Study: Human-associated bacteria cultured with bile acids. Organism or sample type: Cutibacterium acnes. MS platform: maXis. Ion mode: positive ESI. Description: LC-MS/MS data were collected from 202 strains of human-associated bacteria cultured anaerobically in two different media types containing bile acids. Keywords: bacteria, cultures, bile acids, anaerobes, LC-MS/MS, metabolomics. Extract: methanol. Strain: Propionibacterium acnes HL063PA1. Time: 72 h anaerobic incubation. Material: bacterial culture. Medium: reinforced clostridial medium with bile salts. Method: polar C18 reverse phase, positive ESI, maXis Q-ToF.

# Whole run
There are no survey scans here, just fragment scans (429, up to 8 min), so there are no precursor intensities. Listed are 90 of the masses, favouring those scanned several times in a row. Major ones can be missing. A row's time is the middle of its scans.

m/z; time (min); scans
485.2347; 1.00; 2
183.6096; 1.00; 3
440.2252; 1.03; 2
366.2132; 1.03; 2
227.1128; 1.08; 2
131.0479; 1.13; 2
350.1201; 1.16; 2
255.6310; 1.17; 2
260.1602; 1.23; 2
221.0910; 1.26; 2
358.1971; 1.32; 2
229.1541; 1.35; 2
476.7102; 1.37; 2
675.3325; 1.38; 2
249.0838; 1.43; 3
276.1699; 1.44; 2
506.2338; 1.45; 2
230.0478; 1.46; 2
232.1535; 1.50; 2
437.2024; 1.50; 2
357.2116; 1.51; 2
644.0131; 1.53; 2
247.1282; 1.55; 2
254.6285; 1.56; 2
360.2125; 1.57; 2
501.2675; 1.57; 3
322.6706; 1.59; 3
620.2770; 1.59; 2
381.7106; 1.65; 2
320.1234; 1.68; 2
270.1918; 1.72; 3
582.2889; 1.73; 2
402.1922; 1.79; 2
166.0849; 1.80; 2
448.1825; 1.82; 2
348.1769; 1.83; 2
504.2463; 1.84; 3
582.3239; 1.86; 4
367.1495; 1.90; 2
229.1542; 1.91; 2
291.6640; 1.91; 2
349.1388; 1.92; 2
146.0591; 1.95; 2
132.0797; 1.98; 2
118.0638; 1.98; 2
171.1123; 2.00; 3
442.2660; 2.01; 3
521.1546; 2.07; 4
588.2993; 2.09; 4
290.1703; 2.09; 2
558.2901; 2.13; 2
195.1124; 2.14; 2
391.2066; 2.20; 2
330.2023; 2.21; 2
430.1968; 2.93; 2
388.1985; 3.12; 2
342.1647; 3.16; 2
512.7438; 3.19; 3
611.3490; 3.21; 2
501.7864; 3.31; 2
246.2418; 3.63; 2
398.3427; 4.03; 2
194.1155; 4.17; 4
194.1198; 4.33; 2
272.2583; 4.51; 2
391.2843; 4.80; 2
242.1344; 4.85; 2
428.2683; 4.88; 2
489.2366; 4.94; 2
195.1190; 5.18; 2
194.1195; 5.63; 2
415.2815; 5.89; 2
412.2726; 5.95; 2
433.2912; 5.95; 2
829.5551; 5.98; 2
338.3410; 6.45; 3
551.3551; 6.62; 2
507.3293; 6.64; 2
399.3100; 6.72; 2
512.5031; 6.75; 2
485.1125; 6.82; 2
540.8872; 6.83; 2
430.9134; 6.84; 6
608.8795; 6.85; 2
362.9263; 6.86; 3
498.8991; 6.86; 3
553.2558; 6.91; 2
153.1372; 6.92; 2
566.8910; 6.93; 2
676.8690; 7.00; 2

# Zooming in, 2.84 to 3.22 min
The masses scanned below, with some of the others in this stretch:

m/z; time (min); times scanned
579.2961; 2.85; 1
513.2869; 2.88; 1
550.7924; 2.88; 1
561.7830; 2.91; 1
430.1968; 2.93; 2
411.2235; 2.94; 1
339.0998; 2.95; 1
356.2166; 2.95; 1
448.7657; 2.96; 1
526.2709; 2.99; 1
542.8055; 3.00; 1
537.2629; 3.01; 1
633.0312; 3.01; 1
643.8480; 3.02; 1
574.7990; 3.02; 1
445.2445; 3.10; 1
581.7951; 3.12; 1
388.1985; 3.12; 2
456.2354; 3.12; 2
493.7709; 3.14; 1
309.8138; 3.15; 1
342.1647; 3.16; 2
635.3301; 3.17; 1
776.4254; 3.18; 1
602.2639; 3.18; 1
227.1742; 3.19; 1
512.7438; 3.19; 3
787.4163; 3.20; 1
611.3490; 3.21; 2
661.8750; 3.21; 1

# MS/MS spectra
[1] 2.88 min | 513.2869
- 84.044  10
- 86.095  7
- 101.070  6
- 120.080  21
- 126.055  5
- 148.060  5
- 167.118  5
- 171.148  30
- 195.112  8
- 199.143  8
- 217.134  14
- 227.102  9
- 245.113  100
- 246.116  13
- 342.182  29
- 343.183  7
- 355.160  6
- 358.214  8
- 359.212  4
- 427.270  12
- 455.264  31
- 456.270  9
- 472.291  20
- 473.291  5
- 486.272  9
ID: By mass alone: 126.055 C6H8NO2+, 120.080 C8H10N+, 101.070 C4H9N2O+, 86.095 C5H12N+, 84.044 C4H6NO+.

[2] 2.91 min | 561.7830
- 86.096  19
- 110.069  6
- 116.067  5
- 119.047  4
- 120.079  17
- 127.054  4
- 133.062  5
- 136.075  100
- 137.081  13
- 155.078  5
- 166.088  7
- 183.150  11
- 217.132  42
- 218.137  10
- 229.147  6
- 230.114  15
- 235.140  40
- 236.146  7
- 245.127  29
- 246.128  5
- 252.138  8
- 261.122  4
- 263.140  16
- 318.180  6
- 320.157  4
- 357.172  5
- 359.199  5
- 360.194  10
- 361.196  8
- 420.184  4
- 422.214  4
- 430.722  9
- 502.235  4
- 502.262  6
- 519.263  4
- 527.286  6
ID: By mass alone: 120.079 C8H10N+, 86.096 C5H12N+.

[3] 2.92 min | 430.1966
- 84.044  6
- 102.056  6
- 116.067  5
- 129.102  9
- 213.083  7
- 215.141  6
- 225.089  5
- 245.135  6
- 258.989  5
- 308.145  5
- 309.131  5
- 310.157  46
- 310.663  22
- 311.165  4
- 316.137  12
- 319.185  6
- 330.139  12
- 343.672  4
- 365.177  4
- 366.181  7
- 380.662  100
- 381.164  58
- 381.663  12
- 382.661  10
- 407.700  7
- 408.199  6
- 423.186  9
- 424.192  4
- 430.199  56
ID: By mass alone: 129.102 C6H13N2O+, 84.044 C4H6NO+.

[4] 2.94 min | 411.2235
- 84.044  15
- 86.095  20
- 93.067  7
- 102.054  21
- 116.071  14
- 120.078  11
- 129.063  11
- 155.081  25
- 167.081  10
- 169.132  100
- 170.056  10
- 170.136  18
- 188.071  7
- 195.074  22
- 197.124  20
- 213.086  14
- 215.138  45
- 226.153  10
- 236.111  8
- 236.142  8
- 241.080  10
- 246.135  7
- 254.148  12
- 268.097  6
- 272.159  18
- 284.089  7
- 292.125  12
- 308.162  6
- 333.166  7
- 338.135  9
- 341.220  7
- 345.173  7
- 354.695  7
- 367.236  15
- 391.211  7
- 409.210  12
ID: Ion formula probably C19H31N4O6+. A better scan would help confirm this.
Peak assignments:
  m/z 84.044 C4H6NO+
  m/z 102.054 C4H8NO2+
  m/z 116.071 C5H10NO2+
  m/z 155.081 C7H11N2O2+
  m/z 167.081 C8H11N2O2+
  m/z 169.132 C9H17N2O+
  m/z 195.074 C9H11N2O3+
  m/z 197.124 C5H17N4O4+
  m/z 213.086 C9H13N2O4+
  m/z 215.138 C10H19N2O3+
  m/z 226.153 C11H20N3O2+
  m/z 236.111 C9H18NO6+
  m/z 236.142 C17H18N+
  m/z 241.080 C10H13N2O5+
  m/z 254.148 C12H20N3O3+
  m/z 272.159 C12H22N3O4+
  m/z 345.173 C14H25N4O6+ loss of C5H6

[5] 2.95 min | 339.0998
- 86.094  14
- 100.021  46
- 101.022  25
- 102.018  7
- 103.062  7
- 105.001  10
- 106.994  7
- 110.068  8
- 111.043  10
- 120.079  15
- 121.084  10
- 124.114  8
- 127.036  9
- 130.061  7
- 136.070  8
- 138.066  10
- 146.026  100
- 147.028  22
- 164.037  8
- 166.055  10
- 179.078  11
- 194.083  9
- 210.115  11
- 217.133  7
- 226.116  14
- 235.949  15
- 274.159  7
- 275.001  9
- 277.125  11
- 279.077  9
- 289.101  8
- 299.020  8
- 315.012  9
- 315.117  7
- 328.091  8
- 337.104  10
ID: Ion formula probably C15H19N2O5S+. A better scan would help confirm this.
Peak assignments:
  m/z 100.021 C4H6NS+
  m/z 101.022 C4H5O3+
  m/z 102.018 C3H4NO3+
  m/z 111.043 C6H7O2+
  m/z 146.026 C5H8NO2S+
  m/z 164.037 C5H10NO3S+
  m/z 166.055 C8H10N2S+•
  m/z 210.115 C14H14N2+•
  m/z 217.133 C13H17N2O+
  m/z 279.077 C13H15N2O3S+ loss of C2H4O2

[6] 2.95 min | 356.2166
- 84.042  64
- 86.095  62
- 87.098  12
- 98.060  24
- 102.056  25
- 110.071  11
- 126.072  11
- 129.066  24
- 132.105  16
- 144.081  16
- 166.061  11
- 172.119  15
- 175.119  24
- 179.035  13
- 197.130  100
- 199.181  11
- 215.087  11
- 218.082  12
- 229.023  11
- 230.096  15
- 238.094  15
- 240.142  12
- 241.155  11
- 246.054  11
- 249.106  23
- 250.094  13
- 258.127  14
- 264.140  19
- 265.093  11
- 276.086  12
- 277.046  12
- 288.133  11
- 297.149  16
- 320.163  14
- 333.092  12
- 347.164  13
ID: Ion formula probably C17H30N3O5+. A better scan would help confirm this.

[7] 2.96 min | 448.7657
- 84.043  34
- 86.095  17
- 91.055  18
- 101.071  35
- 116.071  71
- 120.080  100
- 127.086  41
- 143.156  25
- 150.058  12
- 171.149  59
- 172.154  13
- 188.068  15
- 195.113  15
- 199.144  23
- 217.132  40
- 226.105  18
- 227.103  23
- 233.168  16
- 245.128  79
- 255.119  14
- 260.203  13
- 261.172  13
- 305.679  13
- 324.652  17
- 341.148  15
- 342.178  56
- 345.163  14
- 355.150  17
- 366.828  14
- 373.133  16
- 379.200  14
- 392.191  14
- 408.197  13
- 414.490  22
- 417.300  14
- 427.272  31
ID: By mass alone: 171.149 C9H19N2O+, 120.080 C8H10N+, 116.071 C5H10NO2+, 101.071 C4H9N2O+, 86.095 C5H12N+.

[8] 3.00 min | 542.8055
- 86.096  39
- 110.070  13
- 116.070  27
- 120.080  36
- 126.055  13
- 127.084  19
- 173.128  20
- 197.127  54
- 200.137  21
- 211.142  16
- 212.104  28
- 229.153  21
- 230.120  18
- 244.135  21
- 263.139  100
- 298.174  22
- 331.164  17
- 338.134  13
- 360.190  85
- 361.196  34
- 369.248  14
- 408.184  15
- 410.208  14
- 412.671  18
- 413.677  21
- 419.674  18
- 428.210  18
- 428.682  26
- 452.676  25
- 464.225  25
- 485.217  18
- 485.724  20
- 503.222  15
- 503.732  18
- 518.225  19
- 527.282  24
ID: By mass alone: 120.080 C8H10N+, 116.070 C5H10NO2+, 86.096 C5H12N+.

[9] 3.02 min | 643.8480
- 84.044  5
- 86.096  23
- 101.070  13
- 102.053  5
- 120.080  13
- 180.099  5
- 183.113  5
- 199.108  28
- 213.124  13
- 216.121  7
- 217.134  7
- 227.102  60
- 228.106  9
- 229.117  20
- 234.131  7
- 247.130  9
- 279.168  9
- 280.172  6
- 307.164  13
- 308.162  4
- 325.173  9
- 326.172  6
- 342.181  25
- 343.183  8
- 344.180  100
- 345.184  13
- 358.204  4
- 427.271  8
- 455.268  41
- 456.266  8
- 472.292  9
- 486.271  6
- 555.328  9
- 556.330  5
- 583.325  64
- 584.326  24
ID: By mass alone: 120.080 C8H10N+, 101.070 C4H9N2O+, 86.096 C5H12N+, 84.044 C4H6NO+.

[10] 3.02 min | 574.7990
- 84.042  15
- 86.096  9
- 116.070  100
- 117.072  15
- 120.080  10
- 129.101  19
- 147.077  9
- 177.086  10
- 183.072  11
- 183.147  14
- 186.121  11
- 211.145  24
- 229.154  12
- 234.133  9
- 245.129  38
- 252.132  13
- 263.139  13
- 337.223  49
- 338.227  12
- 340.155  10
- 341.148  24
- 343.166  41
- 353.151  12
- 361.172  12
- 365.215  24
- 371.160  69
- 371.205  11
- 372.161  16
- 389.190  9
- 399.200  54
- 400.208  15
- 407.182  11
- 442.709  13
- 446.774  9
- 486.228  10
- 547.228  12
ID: By mass alone: 120.080 C8H10N+, 116.070 C5H10NO2+, 86.096 C5H12N+.

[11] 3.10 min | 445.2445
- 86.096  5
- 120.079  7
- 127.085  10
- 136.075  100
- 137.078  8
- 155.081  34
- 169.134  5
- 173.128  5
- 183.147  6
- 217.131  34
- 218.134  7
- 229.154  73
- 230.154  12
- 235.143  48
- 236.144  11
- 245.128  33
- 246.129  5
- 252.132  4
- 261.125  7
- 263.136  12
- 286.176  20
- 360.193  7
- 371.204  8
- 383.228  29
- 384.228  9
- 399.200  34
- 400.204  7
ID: Mass differences fit C2H6O to 399.200. By mass alone: 86.096 C5H12N+.

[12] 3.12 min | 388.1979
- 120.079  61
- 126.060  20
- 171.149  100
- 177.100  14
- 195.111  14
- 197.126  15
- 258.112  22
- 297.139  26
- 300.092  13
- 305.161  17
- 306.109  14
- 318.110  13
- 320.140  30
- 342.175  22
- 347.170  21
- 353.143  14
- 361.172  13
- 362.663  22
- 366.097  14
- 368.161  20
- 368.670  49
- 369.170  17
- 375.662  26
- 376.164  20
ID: By mass alone: 171.149 C9H19N2O+, 120.079 C8H10N+.

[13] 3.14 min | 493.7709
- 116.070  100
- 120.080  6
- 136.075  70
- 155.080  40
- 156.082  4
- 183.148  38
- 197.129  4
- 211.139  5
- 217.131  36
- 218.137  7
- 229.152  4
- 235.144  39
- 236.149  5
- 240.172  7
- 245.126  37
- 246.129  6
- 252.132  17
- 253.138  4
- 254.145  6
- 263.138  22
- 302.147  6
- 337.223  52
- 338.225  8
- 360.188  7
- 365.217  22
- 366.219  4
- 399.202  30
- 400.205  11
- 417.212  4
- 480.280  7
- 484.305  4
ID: By mass alone: 120.080 C8H10N+, 116.070 C5H10NO2+.

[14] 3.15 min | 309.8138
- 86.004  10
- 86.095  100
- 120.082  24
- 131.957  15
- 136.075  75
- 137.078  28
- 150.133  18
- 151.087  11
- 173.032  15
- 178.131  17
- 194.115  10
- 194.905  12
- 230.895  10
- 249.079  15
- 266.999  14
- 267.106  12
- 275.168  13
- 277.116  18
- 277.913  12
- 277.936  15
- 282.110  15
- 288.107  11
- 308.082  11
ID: By mass alone: 86.095 C5H12N+.

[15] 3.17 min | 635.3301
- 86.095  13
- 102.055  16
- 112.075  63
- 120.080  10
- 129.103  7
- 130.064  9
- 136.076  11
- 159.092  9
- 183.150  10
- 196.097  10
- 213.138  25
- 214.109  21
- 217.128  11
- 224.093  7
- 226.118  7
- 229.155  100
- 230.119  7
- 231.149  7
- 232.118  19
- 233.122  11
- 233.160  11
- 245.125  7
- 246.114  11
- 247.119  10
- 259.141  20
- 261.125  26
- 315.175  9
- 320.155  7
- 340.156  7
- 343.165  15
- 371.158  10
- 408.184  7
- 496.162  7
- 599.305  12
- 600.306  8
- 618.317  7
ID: Mass differences fit 2 H2O to 599.305. By mass alone: 136.076 C8H10NO+, 130.064 C9H8N+, 120.080 C8H10N+, 102.055 C4H8NO2+.

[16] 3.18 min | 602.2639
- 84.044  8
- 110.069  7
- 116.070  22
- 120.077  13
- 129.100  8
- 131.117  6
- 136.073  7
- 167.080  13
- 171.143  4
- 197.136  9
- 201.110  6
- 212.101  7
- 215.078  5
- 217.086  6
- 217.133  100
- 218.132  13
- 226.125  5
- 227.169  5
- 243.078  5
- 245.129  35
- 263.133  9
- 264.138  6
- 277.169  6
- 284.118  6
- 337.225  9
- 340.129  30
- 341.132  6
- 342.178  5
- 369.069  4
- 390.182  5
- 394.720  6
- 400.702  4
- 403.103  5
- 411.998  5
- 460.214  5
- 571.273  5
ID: Ion C29H40N5O7S+, likely [M+H]+ of C29H39N5O7S; structure open. A better scan would help confirm this.
Chance of each structure for C29H39N5O7S [M+H]+:
  CSCCC(NC(=O)C1CCC(=O)N1)C(=O)N1CCCC1C(=O)NC(Cc1ccccc1)C(=O)N1CCCC1C(=O)O (in silico): 0.18
  none of these: 0.82
Peak assignments:
  m/z 84.044 C4H6NO+
  m/z 116.070 C5H10NO2+
  m/z 131.117 C6H15N2O+
  m/z 167.080 C8H11N2O2+
  m/z 197.136 C12H21S+
  m/z 201.110 C10H17O4+
  m/z 212.101 C9H14N3O3+
  m/z 217.133 C13H17N2O+
  m/z 218.132 C9H20N3OS+
  m/z 226.125 C12H20NOS+
  m/z 263.133 C9H19N4O5+
  m/z 264.138 C18H18NO+
  m/z 369.069 C18H13N2O7+
  m/z 403.103 C18H19N4O5S+

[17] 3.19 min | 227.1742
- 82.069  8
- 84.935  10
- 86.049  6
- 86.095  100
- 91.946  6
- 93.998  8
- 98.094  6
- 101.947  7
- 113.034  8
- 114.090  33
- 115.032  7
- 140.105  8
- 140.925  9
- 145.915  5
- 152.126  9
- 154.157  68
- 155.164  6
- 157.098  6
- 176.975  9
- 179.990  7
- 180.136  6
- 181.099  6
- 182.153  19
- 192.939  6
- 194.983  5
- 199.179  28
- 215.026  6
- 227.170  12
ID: Ion C12H23N2O2+, likely [M+H]+ of C12H22N2O2; structure open. Class: Carboxylic acids and derivatives. A better scan would help confirm this.
Chance of each structure for C12H22N2O2 [M+H]+:
  Cyclo(L-leucyl-leucyl), CC(C)CC1NC(=O)C(CC(C)C)NC1=O: 0.27
  Cyclo-(Leu-Ile), CCC(C)C1N=C(O)C(CC(C)C)N=C1O: 0.08
  cyclo(L-isoleucyl-isoleucyl), CCC(C)C1NC(=O)C(C(C)CC)NC1=O: 0.05
  none of these: 0.60
Peak assignments:
  m/z 86.095 C5H12N+
  m/z 113.034 C4H5N2O2+
  m/z 114.090 C6H12NO+
  m/z 140.105 C8H14NO+ loss of C4H9NO
  m/z 180.136 C11H18NO+ loss of CH5NO
  m/z 182.153 C11H20NO+ loss of CH3NO
  m/z 199.179 C11H23N2O+ loss of CO

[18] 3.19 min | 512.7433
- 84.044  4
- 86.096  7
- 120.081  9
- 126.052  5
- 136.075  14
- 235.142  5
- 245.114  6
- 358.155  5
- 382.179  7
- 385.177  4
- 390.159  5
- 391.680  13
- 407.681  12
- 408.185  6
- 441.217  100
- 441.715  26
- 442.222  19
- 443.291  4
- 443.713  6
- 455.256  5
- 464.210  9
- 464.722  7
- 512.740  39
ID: By mass alone: 136.075 C8H10NO+, 86.096 C5H12N+.

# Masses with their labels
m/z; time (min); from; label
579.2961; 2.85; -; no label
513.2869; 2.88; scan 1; no label
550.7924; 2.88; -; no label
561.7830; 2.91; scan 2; no label
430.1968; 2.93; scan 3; no label
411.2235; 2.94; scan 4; tentatively C19H31N4O6+
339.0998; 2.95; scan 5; tentatively C15H19N2O5S+
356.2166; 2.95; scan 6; tentatively C17H30N3O5+
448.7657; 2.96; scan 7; no label
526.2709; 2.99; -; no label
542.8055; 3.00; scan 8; no label
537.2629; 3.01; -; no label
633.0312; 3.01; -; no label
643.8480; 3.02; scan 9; no label
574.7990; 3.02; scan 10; no label
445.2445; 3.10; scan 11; no label
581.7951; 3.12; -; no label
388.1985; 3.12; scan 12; no label
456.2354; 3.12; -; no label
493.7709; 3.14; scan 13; no label
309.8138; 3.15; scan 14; no label
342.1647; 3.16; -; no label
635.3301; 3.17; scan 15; no label
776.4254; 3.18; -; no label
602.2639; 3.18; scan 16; probably C29H39N5O7S [M+H]+
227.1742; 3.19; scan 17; probably C12H22N2O2 [M+H]+
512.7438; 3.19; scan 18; no label
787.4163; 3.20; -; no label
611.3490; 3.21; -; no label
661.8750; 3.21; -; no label